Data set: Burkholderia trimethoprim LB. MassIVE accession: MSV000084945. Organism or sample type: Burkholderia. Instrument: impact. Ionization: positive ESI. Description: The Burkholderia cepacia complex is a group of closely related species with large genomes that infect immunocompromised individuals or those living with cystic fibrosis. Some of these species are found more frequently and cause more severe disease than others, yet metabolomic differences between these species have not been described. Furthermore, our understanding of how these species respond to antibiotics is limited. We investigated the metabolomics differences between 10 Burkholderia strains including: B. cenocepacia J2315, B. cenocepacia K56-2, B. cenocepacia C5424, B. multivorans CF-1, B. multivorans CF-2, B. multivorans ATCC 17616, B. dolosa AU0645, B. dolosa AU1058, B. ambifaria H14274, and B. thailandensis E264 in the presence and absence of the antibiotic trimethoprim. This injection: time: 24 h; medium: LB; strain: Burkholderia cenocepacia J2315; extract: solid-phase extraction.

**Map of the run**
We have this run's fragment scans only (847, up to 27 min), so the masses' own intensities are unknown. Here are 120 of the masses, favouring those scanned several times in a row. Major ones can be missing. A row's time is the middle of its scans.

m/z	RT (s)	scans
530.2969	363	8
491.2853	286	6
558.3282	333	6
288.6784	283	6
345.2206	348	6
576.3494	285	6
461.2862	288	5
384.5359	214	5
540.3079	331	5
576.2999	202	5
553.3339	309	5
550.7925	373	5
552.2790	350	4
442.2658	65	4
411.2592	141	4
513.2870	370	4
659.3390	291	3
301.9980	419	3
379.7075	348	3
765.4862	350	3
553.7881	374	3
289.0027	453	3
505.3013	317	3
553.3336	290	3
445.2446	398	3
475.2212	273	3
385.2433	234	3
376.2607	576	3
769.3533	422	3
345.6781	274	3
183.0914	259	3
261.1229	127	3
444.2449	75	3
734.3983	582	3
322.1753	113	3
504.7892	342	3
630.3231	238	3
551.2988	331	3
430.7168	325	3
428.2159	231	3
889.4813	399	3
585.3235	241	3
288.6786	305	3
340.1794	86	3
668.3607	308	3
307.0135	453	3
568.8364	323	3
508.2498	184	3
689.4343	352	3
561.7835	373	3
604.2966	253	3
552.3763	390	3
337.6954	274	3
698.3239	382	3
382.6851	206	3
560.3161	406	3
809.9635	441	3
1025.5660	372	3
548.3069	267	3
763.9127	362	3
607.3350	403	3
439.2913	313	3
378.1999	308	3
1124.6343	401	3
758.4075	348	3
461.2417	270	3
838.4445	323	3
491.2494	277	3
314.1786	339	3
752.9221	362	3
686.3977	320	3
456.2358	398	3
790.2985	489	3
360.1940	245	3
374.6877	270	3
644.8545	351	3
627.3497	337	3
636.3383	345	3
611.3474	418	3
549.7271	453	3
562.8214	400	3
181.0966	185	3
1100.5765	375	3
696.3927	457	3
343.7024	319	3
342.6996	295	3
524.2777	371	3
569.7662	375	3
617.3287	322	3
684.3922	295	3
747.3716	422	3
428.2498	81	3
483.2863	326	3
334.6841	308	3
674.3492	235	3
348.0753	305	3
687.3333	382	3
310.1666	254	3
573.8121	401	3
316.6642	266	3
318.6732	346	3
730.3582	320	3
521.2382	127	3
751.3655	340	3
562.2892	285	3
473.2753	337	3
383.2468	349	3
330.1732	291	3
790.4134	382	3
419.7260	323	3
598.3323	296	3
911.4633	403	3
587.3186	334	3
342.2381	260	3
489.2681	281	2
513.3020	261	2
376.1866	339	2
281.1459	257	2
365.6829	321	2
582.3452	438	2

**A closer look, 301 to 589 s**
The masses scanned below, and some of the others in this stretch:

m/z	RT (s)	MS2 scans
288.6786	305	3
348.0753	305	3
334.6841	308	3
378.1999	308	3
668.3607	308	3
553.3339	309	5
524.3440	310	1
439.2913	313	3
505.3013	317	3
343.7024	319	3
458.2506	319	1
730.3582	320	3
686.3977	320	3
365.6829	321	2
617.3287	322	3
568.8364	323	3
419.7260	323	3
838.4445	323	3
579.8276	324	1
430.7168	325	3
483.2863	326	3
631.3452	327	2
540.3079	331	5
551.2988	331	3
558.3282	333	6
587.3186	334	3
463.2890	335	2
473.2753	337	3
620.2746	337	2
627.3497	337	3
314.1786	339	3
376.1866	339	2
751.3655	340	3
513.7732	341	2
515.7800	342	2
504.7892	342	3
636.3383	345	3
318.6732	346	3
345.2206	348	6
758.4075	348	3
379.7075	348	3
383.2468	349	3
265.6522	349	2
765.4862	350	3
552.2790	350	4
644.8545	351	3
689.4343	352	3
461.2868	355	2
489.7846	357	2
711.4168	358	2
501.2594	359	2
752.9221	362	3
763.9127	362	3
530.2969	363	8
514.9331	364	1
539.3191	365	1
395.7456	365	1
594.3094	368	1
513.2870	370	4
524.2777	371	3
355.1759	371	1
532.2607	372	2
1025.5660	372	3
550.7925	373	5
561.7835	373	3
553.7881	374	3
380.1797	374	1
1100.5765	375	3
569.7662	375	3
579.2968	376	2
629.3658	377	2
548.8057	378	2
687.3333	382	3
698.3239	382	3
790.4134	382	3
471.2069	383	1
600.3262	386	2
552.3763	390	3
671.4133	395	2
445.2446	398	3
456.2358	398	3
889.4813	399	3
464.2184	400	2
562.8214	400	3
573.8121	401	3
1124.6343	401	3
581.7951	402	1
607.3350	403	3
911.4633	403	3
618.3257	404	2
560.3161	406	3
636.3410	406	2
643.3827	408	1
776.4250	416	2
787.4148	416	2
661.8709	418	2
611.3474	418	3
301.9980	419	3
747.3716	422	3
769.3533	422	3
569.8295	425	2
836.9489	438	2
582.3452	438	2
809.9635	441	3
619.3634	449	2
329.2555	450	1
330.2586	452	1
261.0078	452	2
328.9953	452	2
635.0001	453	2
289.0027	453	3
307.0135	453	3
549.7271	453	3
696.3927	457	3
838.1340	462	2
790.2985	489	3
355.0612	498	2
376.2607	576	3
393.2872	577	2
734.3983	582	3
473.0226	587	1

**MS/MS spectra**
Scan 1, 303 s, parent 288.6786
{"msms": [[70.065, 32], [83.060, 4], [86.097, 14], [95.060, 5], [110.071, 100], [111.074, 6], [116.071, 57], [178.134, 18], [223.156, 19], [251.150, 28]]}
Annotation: Small ions: 86.097 C5H12N+, 70.065 C4H8N+.

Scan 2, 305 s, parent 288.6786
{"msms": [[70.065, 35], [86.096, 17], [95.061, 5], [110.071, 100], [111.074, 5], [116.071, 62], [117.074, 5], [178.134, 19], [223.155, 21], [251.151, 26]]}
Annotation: Small ions: 86.096 C5H12N+, 70.065 C4H8N+.

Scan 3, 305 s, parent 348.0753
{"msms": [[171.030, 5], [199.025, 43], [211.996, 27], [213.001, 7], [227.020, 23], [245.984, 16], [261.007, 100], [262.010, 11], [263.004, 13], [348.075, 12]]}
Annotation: Best ion formula, uncertain: C14H22NO3S3+.
Fragment ions: 348.075 precursor; 263.004 C13H11S3+; 261.007 C10H13O2S3+ loss of C4H9NO; 227.020 C10H11O2S2+ loss of C4H11NOS; 199.025 C9H11OS2+ loss of C5H11NO2S; 171.030 C8H11S2+ loss of C6H11NO3S

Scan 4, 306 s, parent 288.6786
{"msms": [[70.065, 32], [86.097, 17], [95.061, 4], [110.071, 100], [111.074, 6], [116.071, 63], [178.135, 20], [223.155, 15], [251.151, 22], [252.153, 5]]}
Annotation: Small ions: 86.097 C5H12N+, 70.065 C4H8N+.

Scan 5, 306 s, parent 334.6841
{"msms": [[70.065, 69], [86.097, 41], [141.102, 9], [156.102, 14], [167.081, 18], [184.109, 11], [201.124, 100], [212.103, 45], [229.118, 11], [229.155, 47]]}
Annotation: Small ions: 86.097 C5H12N+, 70.065 C4H8N+.

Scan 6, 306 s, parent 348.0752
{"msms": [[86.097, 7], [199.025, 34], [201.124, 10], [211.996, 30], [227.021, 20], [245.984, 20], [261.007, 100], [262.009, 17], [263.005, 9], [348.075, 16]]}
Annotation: Best ion formula, uncertain: C14H22NO3S3+.
Fragment ions: 348.075 precursor; 261.007 C10H13O2S3+ loss of C4H9NO; 227.021 C10H11O2S2+ loss of C4H11NOS; 199.025 C9H11OS2+ loss of C5H11NO2S; 86.097 C5H12N+

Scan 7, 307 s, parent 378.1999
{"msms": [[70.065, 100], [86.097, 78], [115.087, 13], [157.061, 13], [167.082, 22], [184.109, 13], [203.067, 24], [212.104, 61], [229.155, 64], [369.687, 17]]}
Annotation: Small ions: 115.087 C5H11N2O+, 86.097 C5H12N+, 70.065 C4H8N+.

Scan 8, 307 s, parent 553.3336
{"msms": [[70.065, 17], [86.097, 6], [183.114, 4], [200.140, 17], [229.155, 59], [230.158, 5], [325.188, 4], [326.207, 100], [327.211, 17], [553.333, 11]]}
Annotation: Tentatively CCC(C)C(NC(=O)C(N)CC(N)=O)C(=O)N1CCCC1C(=O)N1CCCC1C(=O)NC(CC(C)C)C(=O)O or a related isomer (C26H44N6O7, [M+H]+).
Fragment ions: 553.333 precursor; 326.207 C16H28N3O4+; 325.188 C15H25N4O4+; 229.155 C11H21N2O3+; 200.140 C9H18N3O2+; 183.114 C9H15N2O2+; 86.097 C5H12N+; 70.065 C4H8N+

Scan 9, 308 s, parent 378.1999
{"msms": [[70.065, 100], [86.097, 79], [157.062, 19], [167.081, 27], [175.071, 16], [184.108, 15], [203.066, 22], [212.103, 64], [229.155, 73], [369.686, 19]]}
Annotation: Small ions: 86.097 C5H12N+, 70.065 C4H8N+.

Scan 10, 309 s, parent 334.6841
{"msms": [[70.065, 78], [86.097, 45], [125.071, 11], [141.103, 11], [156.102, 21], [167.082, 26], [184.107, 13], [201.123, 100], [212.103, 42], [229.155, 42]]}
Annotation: Small ions: 86.097 C5H12N+, 70.065 C4H8N+.

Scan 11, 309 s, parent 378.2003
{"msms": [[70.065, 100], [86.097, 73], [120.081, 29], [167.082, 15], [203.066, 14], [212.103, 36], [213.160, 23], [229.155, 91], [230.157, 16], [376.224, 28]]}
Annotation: Best ion formula, uncertain: C19H28N3O5+. This spectrum alone may not be enough to confirm it.
Ranked candidates for C19H27N3O5 [M+H]+: Tyr-Pro-Val, CC(C)C(NC(=O)C1CCCN1C(=O)C(N)Cc1ccc(O)cc1)C(=O)O: 0.46; not listed: 0.54
Fragment ions: 229.155 C11H21N2O3+ loss of C8H7NO2; 213.160 C11H21N2O2+ loss of C8H7NO3; 212.103 C9H14N3O3+ loss of C10H14O2; 203.066 C7H11N2O5+ loss of C12H17N; 167.082 C8H11N2O2+; 120.081 C8H10N+; 86.097 C5H12N+; 70.065 C4H8N+

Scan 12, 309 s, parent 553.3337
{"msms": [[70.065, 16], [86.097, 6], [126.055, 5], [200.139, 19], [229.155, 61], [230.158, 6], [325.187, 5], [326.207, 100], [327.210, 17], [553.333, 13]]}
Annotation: Tentatively CCC(C)C(NC(=O)C(N)CC(N)=O)C(=O)N1CCCC1C(=O)N1CCCC1C(=O)NC(CC(C)C)C(=O)O or a related isomer (C26H44N6O7, [M+H]+).
Fragment ions: 553.333 precursor; 326.207 C16H28N3O4+; 325.187 C15H25N4O4+; 229.155 C11H21N2O3+; 200.139 C9H18N3O2+; 126.055 C6H8NO2+; 86.097 C5H12N+; 70.065 C4H8N+

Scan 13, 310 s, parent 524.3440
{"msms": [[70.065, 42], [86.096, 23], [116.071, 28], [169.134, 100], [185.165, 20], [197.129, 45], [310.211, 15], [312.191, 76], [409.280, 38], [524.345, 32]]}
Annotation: Likely formula C26H45N5O6 ([M+H]+, ion C26H46N5O6+).
Ranked candidates for C26H45N5O6 [M+H]+: CC(C)CC(NC(=O)C(N)C(C)C)C(=O)N1CCCC1C(=O)NC(C(=O)N1CCCC1C(=O)O)C(C)C: 0.45; CCC(C)C(NC(=O)C(N)C(C)C)C(=O)N1CCCC1C(=O)NC(C(=O)N1CCCC1C(=O)O)C(C)C (in silico): 0.05; not listed: 0.50
Fragment ions: 524.345 precursor; 409.280 C21H37N4O4+ loss of C5H9NO2; 312.191 C15H26N3O4+; 197.129 C10H17N2O2+; 185.165 C10H21N2O+; 169.134 C9H17N2O+; 116.071 C5H10NO2+; 86.096 C5H12N+; 70.065 C4H8N+

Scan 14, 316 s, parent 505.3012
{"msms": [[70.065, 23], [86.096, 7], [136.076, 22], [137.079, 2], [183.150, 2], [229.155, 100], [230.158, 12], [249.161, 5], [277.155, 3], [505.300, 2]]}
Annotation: Tentatively CCC(C)C(NC(=O)C1CCCN1C(=O)C(NC(=O)C(N)Cc1ccc(O)cc1)C(C)CC)C(=O)O or a related isomer (C26H40N4O6, [M+H]+).
Fragment ions: 505.300 precursor; 249.161 C14H21N2O2+; 229.155 C11H21N2O3+; 136.076 C8H10NO+; 86.096 C5H12N+; 70.065 C4H8N+

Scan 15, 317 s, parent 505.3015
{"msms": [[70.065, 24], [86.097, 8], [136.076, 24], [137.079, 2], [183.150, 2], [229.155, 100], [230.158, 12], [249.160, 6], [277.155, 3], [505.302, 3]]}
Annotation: Tentatively CCC(C)C(NC(=O)C1CCCN1C(=O)C(NC(=O)C(N)Cc1ccc(O)cc1)C(C)CC)C(=O)O or a related isomer (C26H40N4O6, [M+H]+).
Fragment ions: 505.302 precursor; 249.160 C14H21N2O2+; 229.155 C11H21N2O3+; 136.076 C8H10NO+; 86.097 C5H12N+; 70.065 C4H8N+

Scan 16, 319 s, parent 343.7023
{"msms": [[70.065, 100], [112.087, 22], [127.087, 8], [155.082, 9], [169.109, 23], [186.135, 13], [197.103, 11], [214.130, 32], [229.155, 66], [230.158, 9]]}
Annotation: Small ions: 70.065 C4H8N+.

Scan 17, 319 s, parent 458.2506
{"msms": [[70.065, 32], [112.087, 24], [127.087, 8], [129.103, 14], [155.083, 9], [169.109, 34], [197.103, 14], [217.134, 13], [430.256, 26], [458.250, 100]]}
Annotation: Likely formula C22H31N7O4 ([M+H]+, ion C22H32N7O4+).
Ranked candidates for C22H31N7O4 [M+H]+: N=C(N)NCCCC1NC(=O)C(Cc2ccccc2)NC(=O)C2CCCN2C(=O)CNC1=O (in silico): 0.07; N=C(N)NCCCC1NC(=O)CNC(=O)C2CCCN2C(=O)C(Cc2ccccc2)NC1=O (in silico): 0.06; not listed: 0.87
Fragment ions: 458.250 precursor; 430.256 C21H32N7O3+ loss of CO; 217.134 C13H17N2O+; 197.103 C8H13N4O2+; 169.109 C7H13N4O+; 155.083 C7H11N2O2+; 129.103 C6H13N2O+; 127.087 C6H11N2O+; 112.087 C5H10N3+; 70.065 C4H8N+

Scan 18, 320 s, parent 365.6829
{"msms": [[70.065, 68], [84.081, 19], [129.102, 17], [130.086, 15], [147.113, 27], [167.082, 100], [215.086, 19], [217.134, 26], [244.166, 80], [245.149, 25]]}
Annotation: Small ions: 84.081 C5H10N+, 70.065 C4H8N+.

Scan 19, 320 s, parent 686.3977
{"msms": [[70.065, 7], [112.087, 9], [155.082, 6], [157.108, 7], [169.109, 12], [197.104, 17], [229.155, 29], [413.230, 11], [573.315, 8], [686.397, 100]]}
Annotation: Tentatively CCC(C)C(NC(=O)C1CCCN1C(=O)C(Cc1ccccc1)NC(=O)C1CCCN1C(=O)CNC(=O)C(N)CCCNC(=N)N)C(=O)O or a related isomer (C33H51N9O7, [M+H]+).
Fragment ions: 686.397 precursor; 229.155 C11H21N2O3+; 169.109 C7H13N4O+; 157.108 C6H13N4O+; 155.082 C7H11N2O2+; 112.087 C5H10N3+; 70.065 C4H8N+

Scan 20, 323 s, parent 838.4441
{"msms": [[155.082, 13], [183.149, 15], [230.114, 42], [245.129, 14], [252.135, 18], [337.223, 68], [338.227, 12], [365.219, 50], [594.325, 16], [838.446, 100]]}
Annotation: Tentatively CCC(C)C(NC(=O)C1CCCN1C(=O)CNC(=O)C1CCCN1C(=O)C(Cc1ccccc1)NC(=O)C1CCCN1)C(=O)N1CCCC1C(=O)NC(CC(N)=O)C(=O)O or a related isomer (C41H59N9O10, [M+H]+).
Fragment ions: 838.446 precursor; 252.135 C12H18N3O3+; 245.129 C14H17N2O2+; 183.149 C10H19N2O+; 155.082 C7H11N2O2+

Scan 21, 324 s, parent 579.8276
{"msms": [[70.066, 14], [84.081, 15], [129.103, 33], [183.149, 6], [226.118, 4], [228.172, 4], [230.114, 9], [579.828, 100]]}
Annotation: Small ions: 84.081 C5H10N+, 70.066 C4H8N+.

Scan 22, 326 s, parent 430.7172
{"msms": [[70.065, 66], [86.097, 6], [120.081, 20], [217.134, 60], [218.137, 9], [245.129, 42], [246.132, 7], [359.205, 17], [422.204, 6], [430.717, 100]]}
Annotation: Small ions: 120.081 C8H10N+, 86.097 C5H12N+, 70.065 C4H8N+.

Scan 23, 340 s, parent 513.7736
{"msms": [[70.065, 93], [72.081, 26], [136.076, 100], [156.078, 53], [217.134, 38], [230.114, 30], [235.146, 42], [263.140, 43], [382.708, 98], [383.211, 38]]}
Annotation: Small ions: 72.081 C4H10N+, 70.065 C4H8N+.

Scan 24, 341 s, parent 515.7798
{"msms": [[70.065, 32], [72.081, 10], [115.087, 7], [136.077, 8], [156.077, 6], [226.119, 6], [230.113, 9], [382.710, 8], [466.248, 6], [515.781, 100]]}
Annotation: Small ions: 115.087 C5H11N2O+, 72.081 C4H10N+, 70.065 C4H8N+.

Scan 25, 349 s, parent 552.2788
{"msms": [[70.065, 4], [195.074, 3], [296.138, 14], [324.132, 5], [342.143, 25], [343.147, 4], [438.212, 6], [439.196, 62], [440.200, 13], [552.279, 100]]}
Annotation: Likely formula C27H39N5O6 ([M+Na]+, ion C27H39N5NaO6+).
Ranked candidates for C27H39N5O6 [M+Na]+: CCC(C)C(NC(=O)C1CCCN1C(=O)C(Cc1ccccc1)NC(=O)C1CCCN1C(=O)CN)C(=O)O: 0.48; CC(C)CC(NC(=O)C1CCCN1C(=O)C(Cc1ccccc1)NC(=O)C1CCCN1C(=O)CN)C(=O)O: 0.11; not listed: 0.41
Fragment ions: 552.279 precursor; 70.065 C4H8N+

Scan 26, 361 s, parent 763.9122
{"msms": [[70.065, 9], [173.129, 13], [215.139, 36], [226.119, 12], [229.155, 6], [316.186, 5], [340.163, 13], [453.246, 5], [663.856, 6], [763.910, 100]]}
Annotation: Small ions: 70.065 C4H8N+.

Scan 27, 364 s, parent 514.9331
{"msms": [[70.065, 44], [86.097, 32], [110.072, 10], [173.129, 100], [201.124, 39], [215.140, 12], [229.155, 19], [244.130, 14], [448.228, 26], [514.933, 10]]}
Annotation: Small ions: 86.097 C5H12N+, 70.065 C4H8N+.

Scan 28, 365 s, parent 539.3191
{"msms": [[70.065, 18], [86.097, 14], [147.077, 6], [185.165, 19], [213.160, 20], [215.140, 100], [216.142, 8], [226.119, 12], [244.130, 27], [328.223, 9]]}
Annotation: Small ions: 86.097 C5H12N+, 70.065 C4H8N+.

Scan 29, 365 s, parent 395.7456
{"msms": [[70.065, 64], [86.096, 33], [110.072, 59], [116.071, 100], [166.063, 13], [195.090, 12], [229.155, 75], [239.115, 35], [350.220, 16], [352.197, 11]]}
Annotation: Small ions: 116.071 C5H10NO2+, 86.096 C5H12N+, 70.065 C4H8N+.

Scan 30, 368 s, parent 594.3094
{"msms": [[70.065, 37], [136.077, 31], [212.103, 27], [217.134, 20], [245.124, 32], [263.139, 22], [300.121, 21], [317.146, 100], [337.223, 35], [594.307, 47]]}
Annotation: Small ions: 70.065 C4H8N+.

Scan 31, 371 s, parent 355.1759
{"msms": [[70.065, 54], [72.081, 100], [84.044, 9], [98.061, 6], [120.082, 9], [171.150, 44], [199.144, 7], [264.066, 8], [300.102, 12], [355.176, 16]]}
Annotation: Likely formula C19H22N4O3 ([M+H]+, ion C19H23N4O3+).
Fragment ions: 355.176 precursor; 120.082 C8H10N+; 98.061 C5H8NO+; 84.044 C4H6NO+; 72.081 C4H10N+; 70.065 C4H8N+

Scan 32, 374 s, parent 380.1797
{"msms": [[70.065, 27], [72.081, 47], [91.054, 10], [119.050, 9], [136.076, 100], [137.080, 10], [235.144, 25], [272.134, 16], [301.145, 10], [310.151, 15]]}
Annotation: Best ion formula, uncertain: C18H26N3O6+. This spectrum alone may not be enough to confirm it.
Ranked candidates for C18H25N3O6 [M+H]+: Val-Asp-Phe, CC(C)C(N)C(=O)NC(CC(=O)O)C(=O)NC(Cc1ccccc1)C(=O)O: 0.21; not listed: 0.79
Fragment ions: 235.144 C13H19N2O2+ loss of C5H7NO4; 136.076 C8H10NO+; 119.050 C8H7O+; 91.054 C7H7+; 72.081 C4H10N+; 70.065 C4H8N+

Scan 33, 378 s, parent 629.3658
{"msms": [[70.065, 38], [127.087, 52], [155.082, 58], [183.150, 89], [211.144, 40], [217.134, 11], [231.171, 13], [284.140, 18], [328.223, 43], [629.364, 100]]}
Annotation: Likely formula C32H48N6O7 ([M+H]+, ion C32H49N6O7+).
Ranked candidates for C32H48N6O7 [M+H]+: CCC(C)C(NC(=O)C1CCCN1C(=O)C(Cc1ccccc1)NC(=O)C1CCCN1C(=O)CN)C(=O)NC(C(=O)O)C(C)C: 0.44; CC(C)CC(NC(=O)C1CCCN1C(=O)C(Cc1ccccc1)NC(=O)C1CCCN1C(=O)CN)C(=O)NC(C(=O)O)C(C)C (in silico): 0.07; not listed: 0.49
Fragment ions: 629.364 precursor; 328.223 C16H30N3O4+; 284.140 C16H18N3O2+; 231.171 C11H23N2O3+; 217.134 C13H17N2O+; 211.144 C11H19N2O2+; 183.150 C10H19N2O+; 155.082 C7H11N2O2+; 127.087 C6H11N2O+; 70.065 C4H8N+

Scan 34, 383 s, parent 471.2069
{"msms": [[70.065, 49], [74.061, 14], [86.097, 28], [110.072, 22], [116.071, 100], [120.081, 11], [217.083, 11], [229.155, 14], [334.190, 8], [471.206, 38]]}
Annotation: Small ions: 120.081 C8H10N+, 116.071 C5H10NO2+, 86.097 C5H12N+, 74.061 C3H8NO+, 70.065 C4H8N+.

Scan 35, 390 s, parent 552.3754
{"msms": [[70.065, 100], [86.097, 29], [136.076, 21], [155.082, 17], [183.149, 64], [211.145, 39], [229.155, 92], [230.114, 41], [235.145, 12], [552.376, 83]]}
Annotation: Likely formula C28H49N5O6 ([M+H]+, ion C28H50N5O6+). Likely class: Carboxylic acids and derivatives.
Ranked candidates for C28H49N5O6 [M+H]+: CC(C)CC(N)C(=O)N1CCCC1C(=O)NC(CC(C)C)C(=O)N1CCCC1C(=O)NC(CC(C)C)C(=O)O: 0.23; CCC(C)C(N)C(=O)N1CCCC1C(=O)NC(C(=O)N1CCCC1C(=O)NC(C(=O)O)C(C)CC)C(C)CC (in silico): 0.08; not listed: 0.69
Fragment ions: 552.376 precursor; 235.145 C13H19N2O2+; 230.114 C9H16N3O4+; 229.155 C11H21N2O3+; 211.145 C11H19N2O2+; 183.149 C10H19N2O+; 155.082 C7H11N2O2+; 136.076 C8H10NO+; 86.097 C5H12N+; 70.065 C4H8N+

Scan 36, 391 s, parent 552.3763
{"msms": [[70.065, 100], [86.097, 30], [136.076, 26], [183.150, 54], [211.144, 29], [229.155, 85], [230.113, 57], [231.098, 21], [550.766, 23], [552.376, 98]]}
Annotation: Likely formula C28H49N5O6 ([M+H]+, ion C28H50N5O6+).
Ranked candidates for C28H49N5O6 [M+H]+: CC(C)CC(N)C(=O)N1CCCC1C(=O)NC(CC(C)C)C(=O)N1CCCC1C(=O)NC(CC(C)C)C(=O)O: 0.23; CCC(C)C(N)C(=O)N1CCCC1C(=O)NC(C(=O)N1CCCC1C(=O)NC(C(=O)O)C(C)CC)C(C)CC (in silico): 0.08; not listed: 0.69
Fragment ions: 552.376 precursor; 231.098 C9H15N2O5+; 230.113 C9H16N3O4+; 229.155 C11H21N2O3+; 211.144 C11H19N2O2+; 183.150 C10H19N2O+; 136.076 C8H10NO+; 86.097 C5H12N+; 70.065 C4H8N+

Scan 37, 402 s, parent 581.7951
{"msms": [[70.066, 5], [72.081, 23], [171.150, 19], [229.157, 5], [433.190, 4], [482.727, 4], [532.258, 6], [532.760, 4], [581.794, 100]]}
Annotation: Small ions: 72.081 C4H10N+, 70.066 C4H8N+.

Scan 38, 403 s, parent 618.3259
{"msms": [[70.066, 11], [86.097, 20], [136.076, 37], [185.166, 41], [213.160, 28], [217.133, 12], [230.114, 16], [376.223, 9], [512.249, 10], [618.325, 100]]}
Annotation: The ion is C34H44N5O6+. Another ion of the same compound would help confirm this.
Fragment ions: 618.325 precursor; 512.249 C26H34N5O6+ loss of C8H10; 230.114 C9H16N3O4+; 217.133 C13H17N2O+; 213.160 C11H21N2O2+; 185.166 C10H21N2O+; 136.076 C8H10NO+; 86.097 C5H12N+; 70.066 C4H8N+

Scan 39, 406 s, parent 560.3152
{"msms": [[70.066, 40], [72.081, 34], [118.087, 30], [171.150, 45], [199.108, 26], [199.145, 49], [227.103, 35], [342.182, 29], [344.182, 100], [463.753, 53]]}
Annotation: Small ions: 118.087 C5H12NO2+, 72.081 C4H10N+, 70.066 C4H8N+.

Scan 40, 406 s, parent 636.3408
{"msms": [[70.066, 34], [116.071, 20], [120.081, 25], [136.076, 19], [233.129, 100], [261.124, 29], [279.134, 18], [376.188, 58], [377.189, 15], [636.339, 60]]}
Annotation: Likely formula C34H45N5O7 ([M+H]+, ion C34H46N5O7+).
Ranked candidates for C34H45N5O7 [M+H]+: CCC(C)C(NC(=O)C(N)Cc1ccccc1)C(=O)N1CCCC1C(=O)NC(Cc1ccc(O)cc1)C(=O)N1CCCC1C(=O)O (in silico): 0.07; CC(C)CC(NC(=O)C(N)Cc1ccccc1)C(=O)N1CCCC1C(=O)NC(Cc1ccc(O)cc1)C(=O)N1CCCC1C(=O)O (in silico): 0.03; not listed: 0.90
Fragment ions: 636.339 precursor; 376.188 C19H26N3O5+; 279.134 C14H19N2O4+; 261.124 C14H17N2O3+; 233.129 C13H17N2O2+; 136.076 C8H10NO+; 120.081 C8H10N+; 116.071 C5H10NO2+; 70.066 C4H8N+

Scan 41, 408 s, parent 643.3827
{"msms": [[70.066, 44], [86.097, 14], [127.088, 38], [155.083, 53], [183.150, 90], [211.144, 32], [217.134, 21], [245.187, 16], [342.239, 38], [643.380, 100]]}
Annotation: Likely formula C33H50N6O7 ([M+H]+, ion C33H51N6O7+).
Ranked candidates for C33H50N6O7 [M+H]+: CCC(C)C(NC(=O)C(NC(=O)C1CCCN1C(=O)C(Cc1ccccc1)NC(=O)C1CCCN1C(=O)CN)C(C)CC)C(=O)O: 0.20; CCC(C)C(NC(=O)C1CCCN1C(=O)C(Cc1ccccc1)NC(=O)C1CCCN1C(=O)CN)C(=O)NC(CC(C)C)C(=O)O: 0.08; not listed: 0.72
Fragment ions: 643.380 precursor; 342.239 C17H32N3O4+; 245.187 C12H25N2O3+; 217.134 C13H17N2O+; 211.144 C11H19N2O2+; 183.150 C10H19N2O+; 155.083 C7H11N2O2+; 127.088 C6H11N2O+; 86.097 C5H12N+; 70.066 C4H8N+

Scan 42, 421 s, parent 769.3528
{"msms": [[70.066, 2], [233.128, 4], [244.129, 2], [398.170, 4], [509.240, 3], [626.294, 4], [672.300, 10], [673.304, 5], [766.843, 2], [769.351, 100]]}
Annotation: Likely formula C39H50N6O9 ([M+Na]+, ion C39H50N6NaO9+). Likely class: Polypeptides. Another ion of the same compound would help confirm this.
Fragment ions: 769.351 precursor; 70.066 C4H8N+

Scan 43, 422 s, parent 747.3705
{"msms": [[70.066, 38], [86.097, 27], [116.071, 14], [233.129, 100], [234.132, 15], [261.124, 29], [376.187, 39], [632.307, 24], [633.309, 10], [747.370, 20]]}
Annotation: Comes out with scan 42, and the two masses fit one molecule, C39H50N6O9, as [M+Na]+ there and [M+H]+ here. That would make the ion C39H51N6O9+.
Ranked candidates for C39H50N6O9 [M+H]+: CC(C)CC(NC(=O)C(Cc1ccccc1)NC(=O)C1CCC(=O)N1)C(=O)N1CCCC1C(=O)NC(Cc1ccc(O)cc1)C(=O)N1CCCC1C(=O)O (in silico): 0.16; not listed: 0.84
Fragment ions: 747.370 precursor; 632.307 C34H42N5O7+ loss of C5H9NO2; 376.187 C19H26N3O5+; 261.124 C14H17N2O3+; 233.129 C13H17N2O2+; 116.071 C5H10NO2+; 86.097 C5H12N+; 70.066 C4H8N+

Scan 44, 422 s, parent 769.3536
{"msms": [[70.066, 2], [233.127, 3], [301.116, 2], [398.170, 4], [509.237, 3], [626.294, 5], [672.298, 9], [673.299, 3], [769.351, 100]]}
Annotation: Likely formula C39H50N6O9 ([M+Na]+, ion C39H50N6NaO9+). Another ion of the same compound would help confirm this.
Fragment ions: 769.351 precursor; 70.066 C4H8N+

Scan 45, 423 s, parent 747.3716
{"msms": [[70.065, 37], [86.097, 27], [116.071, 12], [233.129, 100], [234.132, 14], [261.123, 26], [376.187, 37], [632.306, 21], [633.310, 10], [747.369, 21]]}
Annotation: Comes out with scan 42, and the two masses fit one molecule, C39H50N6O9, as [M+Na]+ there and [M+H]+ here. So this ion is probably C39H51N6O9+.
Ranked candidates for C39H50N6O9 [M+H]+: CC(C)CC(NC(=O)C(Cc1ccccc1)NC(=O)C1CCC(=O)N1)C(=O)N1CCCC1C(=O)NC(Cc1ccc(O)cc1)C(=O)N1CCCC1C(=O)O (in silico): 0.16; not listed: 0.84
Fragment ions: 747.369 precursor; 632.306 C34H42N5O7+ loss of C5H9NO2; 261.123 C14H17N2O3+; 233.129 C13H17N2O2+; 116.071 C5H10NO2+; 86.097 C5H12N+; 70.065 C4H8N+

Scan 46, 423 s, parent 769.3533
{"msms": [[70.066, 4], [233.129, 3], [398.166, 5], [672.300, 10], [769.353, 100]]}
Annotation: Likely formula C39H50N6O9 ([M+Na]+, ion C39H50N6NaO9+). Likely class: Polypeptides. Another ion of the same compound would help confirm this.
Fragment ions: 769.353 precursor; 70.066 C4H8N+

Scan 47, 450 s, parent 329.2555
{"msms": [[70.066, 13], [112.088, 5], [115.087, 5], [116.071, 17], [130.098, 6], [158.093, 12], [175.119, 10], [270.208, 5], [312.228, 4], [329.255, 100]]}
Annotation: Likely formula C16H32N4O3 ([M+H]+, ion C16H33N4O3+).
Fragment ions: 329.255 precursor; 312.228 C16H30N3O3+ loss of NH3; 270.208 C15H28NO3+ loss of CH5N3; 175.119 C6H15N4O2+ loss of C10H18O; 158.093 C6H12N3O2+ loss of C10H21NO; 130.098 C5H12N3O+ loss of C11H21NO2; 116.071 C5H10NO2+; 115.087 C5H11N2O+; 112.088 C5H10N3+; 70.066 C4H8N+

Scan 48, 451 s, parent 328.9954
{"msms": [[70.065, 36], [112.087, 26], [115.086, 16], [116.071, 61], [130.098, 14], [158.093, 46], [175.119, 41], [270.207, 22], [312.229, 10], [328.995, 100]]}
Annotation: Small ions: 116.071 C5H10NO2+, 115.086 C5H11N2O+, 70.065 C4H8N+.

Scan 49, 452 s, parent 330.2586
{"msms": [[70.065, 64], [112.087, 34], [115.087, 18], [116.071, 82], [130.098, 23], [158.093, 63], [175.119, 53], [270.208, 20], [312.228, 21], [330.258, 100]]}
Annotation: Likely formula C16H32N4O3 ([M+H]+, ion C16H33N4O3+). Likely class: Carboxylic acids and derivatives. What was isolated is the M+1 isotope of that ion.

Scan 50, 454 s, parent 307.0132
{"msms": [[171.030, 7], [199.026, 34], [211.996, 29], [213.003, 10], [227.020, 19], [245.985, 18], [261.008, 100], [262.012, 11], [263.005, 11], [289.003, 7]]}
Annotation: Level 2: C11H14O4S3 | [M+H]+ | CSc1c(O)c(SC)c(SC)c(O)c1CC(=O)O Regioisomers cannot be ruled out by MS2.
Fragment ions: 289.003 C11H13O3S3+ loss of H2O; 261.008 C10H13O2S3+ loss of CH2O2; 227.020 C10H11O2S2+ loss of CH4O2S; 213.003 C9H9O2S2+ loss of C2H6O2S; 199.026 C9H11OS2+ loss of C2H4O3S; 171.030 C8H11S2+ loss of C3H4O4S

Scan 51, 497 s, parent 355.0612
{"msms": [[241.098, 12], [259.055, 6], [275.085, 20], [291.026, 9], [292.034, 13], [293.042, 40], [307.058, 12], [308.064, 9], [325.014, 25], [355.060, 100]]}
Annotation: Likely formula C15H18N2O2S3 ([M+H]+, ion C15H19N2O2S3+).
Fragment ions: 355.060 precursor; 325.014 C13H13N2O2S3+ loss of C2H6; 307.058 C14H15N2O2S2+ loss of CH4S; 293.042 C13H13N2O2S2+ loss of C2H6S; 291.026 C13H11N2O2S2+; 275.085 C14H15N2O2S+ loss of CH4S2

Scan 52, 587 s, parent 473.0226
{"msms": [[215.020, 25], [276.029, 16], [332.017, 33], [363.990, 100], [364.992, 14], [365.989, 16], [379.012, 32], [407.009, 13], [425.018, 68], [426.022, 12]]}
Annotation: Likely iron adduct ion: FeC14H20NO12Na+.

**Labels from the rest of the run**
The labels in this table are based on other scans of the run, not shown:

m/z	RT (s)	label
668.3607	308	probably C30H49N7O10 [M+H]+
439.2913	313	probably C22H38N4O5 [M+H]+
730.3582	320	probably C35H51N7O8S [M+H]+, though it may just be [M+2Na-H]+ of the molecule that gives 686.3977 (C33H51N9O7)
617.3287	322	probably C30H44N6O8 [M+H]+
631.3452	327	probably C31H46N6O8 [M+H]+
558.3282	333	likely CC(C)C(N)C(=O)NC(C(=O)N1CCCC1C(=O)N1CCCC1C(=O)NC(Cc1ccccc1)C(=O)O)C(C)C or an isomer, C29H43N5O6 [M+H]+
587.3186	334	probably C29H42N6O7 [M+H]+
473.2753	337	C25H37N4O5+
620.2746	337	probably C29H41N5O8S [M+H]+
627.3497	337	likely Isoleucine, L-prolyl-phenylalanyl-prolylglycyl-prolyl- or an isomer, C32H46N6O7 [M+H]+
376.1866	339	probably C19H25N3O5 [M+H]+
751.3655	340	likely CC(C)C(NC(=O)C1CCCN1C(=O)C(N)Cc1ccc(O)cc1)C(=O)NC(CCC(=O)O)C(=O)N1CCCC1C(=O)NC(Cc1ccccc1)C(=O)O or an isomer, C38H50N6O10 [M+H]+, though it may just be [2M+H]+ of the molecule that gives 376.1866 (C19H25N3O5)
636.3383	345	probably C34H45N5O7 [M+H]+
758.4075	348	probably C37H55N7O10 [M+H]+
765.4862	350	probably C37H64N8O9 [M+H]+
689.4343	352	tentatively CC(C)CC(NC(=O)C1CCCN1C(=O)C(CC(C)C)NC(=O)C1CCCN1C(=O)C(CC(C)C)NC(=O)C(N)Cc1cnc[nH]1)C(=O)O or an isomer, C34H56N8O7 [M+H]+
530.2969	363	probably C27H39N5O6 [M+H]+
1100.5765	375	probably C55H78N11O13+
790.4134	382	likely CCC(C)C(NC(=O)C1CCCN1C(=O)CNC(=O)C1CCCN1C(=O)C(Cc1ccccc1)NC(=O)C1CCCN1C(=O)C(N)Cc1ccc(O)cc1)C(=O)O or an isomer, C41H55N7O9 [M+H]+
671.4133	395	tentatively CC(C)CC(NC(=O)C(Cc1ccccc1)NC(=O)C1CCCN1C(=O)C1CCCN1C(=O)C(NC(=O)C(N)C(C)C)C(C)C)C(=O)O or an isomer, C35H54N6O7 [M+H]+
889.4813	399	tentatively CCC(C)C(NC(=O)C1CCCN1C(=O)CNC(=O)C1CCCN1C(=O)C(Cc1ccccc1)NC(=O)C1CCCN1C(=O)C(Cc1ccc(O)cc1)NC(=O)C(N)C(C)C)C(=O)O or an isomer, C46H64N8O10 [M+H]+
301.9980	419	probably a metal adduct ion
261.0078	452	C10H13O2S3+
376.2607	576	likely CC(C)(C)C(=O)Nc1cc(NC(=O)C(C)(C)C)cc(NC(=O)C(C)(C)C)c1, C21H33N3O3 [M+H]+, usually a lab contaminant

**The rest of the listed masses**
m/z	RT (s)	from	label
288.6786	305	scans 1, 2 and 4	unassigned
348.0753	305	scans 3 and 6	tentatively C14H22NO3S3+
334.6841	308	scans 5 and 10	unassigned
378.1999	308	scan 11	tentatively C19H28N3O5+
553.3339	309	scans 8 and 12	tentatively CCC(C)C(NC(=O)C(N)CC(N)=O)C(=O)N1CCCC1C(=O)N1CCCC1C(=O)NC(CC(C)C)C(=O)O or an isomer, C26H44N6O7 [M+H]+
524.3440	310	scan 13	probably C26H45N5O6 [M+H]+
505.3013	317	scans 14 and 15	tentatively CCC(C)C(NC(=O)C1CCCN1C(=O)C(NC(=O)C(N)Cc1ccc(O)cc1)C(C)CC)C(=O)O or an isomer, C26H40N4O6 [M+H]+
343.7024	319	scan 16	unassigned
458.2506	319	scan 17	probably C22H31N7O4 [M+H]+
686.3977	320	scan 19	tentatively CCC(C)C(NC(=O)C1CCCN1C(=O)C(Cc1ccccc1)NC(=O)C1CCCN1C(=O)CNC(=O)C(N)CCCNC(=N)N)C(=O)O or an isomer, C33H51N9O7 [M+H]+
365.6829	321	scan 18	unassigned
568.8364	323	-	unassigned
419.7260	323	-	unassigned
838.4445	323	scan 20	tentatively CCC(C)C(NC(=O)C1CCCN1C(=O)CNC(=O)C1CCCN1C(=O)C(Cc1ccccc1)NC(=O)C1CCCN1)C(=O)N1CCCC1C(=O)NC(CC(N)=O)C(=O)O or an isomer, C41H59N9O10 [M+H]+
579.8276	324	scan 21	unassigned
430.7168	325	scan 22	unassigned
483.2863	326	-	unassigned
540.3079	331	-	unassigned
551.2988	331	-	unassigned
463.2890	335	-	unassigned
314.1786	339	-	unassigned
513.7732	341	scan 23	unassigned
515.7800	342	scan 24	unassigned
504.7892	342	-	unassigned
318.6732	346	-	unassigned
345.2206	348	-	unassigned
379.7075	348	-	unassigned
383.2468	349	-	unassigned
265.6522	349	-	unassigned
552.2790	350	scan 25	probably C27H39N5O6 [M+Na]+
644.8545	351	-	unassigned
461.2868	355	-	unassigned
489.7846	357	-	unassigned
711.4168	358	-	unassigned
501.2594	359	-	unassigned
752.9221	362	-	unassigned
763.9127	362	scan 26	unassigned
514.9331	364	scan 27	unassigned
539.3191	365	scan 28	unassigned
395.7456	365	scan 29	unassigned
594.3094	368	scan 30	unassigned
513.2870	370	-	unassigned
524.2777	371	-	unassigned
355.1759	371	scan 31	probably C19H22N4O3 [M+H]+
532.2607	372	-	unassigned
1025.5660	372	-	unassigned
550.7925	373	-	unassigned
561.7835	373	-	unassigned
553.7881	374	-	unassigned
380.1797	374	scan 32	tentatively C18H26N3O6+
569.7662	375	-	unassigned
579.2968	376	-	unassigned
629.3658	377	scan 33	probably C32H48N6O7 [M+H]+
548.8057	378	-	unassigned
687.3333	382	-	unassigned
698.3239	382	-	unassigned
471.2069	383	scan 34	unassigned
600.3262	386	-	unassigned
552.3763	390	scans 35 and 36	probably C28H49N5O6 [M+H]+
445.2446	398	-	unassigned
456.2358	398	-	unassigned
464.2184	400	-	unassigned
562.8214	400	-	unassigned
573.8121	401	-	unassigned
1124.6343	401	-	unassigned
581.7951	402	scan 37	unassigned
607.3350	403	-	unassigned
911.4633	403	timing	probably [M+Na]+ of the molecule that gives 889.4813 (C46H64N8O10)
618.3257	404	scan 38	probably C34H44N5O6+
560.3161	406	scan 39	unassigned
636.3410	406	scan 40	probably C34H45N5O7 [M+H]+
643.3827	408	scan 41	probably C33H50N6O7 [M+H]+
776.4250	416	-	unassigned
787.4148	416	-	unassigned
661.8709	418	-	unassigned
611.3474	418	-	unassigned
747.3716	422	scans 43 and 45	probably C39H50N6O9 [M+H]+
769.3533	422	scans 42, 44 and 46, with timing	probably [M+Na]+ of the molecule that gives 747.3716 (C39H50N6O9)
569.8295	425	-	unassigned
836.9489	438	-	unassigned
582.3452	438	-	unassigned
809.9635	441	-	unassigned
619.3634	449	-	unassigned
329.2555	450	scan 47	probably C16H32N4O3 [M+H]+
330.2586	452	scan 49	perhaps an isotope peak of C16H33N4O3+
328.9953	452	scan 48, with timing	probably [M+Na]+ of the molecule that gives 307.0135 (putatively CSc1c(O)c(SC)c(SC)c(O)c1CC(=O)O)
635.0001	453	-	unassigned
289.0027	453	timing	probably [M+H-H2O]+ of the molecule that gives 307.0135 (putatively CSc1c(O)c(SC)c(SC)c(O)c1CC(=O)O)
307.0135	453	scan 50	putatively CSc1c(O)c(SC)c(SC)c(O)c1CC(=O)O, C11H14O4S3 [M+H]+
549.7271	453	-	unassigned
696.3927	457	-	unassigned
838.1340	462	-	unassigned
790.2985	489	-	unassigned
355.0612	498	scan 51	probably C15H18N2O2S3 [M+H]+
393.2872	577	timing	probably [M+NH4]+ of the molecule that gives 376.2607 (C21H33N3O3), usually a lab contaminant
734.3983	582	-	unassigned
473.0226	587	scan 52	probably an iron adduct ion

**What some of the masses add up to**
- At 399 s, 2 masses probably come from one molecule, tentatively CCC(C)C(NC(=O)C1CCCN1C(=O)CNC(=O)C1CCCN1C(=O)C(Cc1ccccc1)NC(=O)C1CCCN1C(=O)C(Cc1ccc(O)cc1)NC(=O)C(N)C(C)C)C(=O)O or an isomer (C46H64N8O10): 889.4813 [M+H]+ and 911.4633 [M+Na]+.
- At 422 s, 2 masses probably come from one molecule, C39H50N6O9: 747.3716 [M+H]+ and 769.3533 [M+Na]+.
- At 453 s, 3 masses probably come from one molecule, putatively CSc1c(O)c(SC)c(SC)c(O)c1CC(=O)O (C11H14O4S3): 307.0135 [M+H]+, 328.9953 [M+Na]+ and 289.0027 [M+H-H2O]+.
- At 576 s, 2 masses probably come from one molecule, likely CC(C)(C)C(=O)Nc1cc(NC(=O)C(C)(C)C)cc(NC(=O)C(C)(C)C)c1 (C21H33N3O3), usually a lab contaminant: 376.2607 [M+H]+ and 393.2872 [M+NH4]+.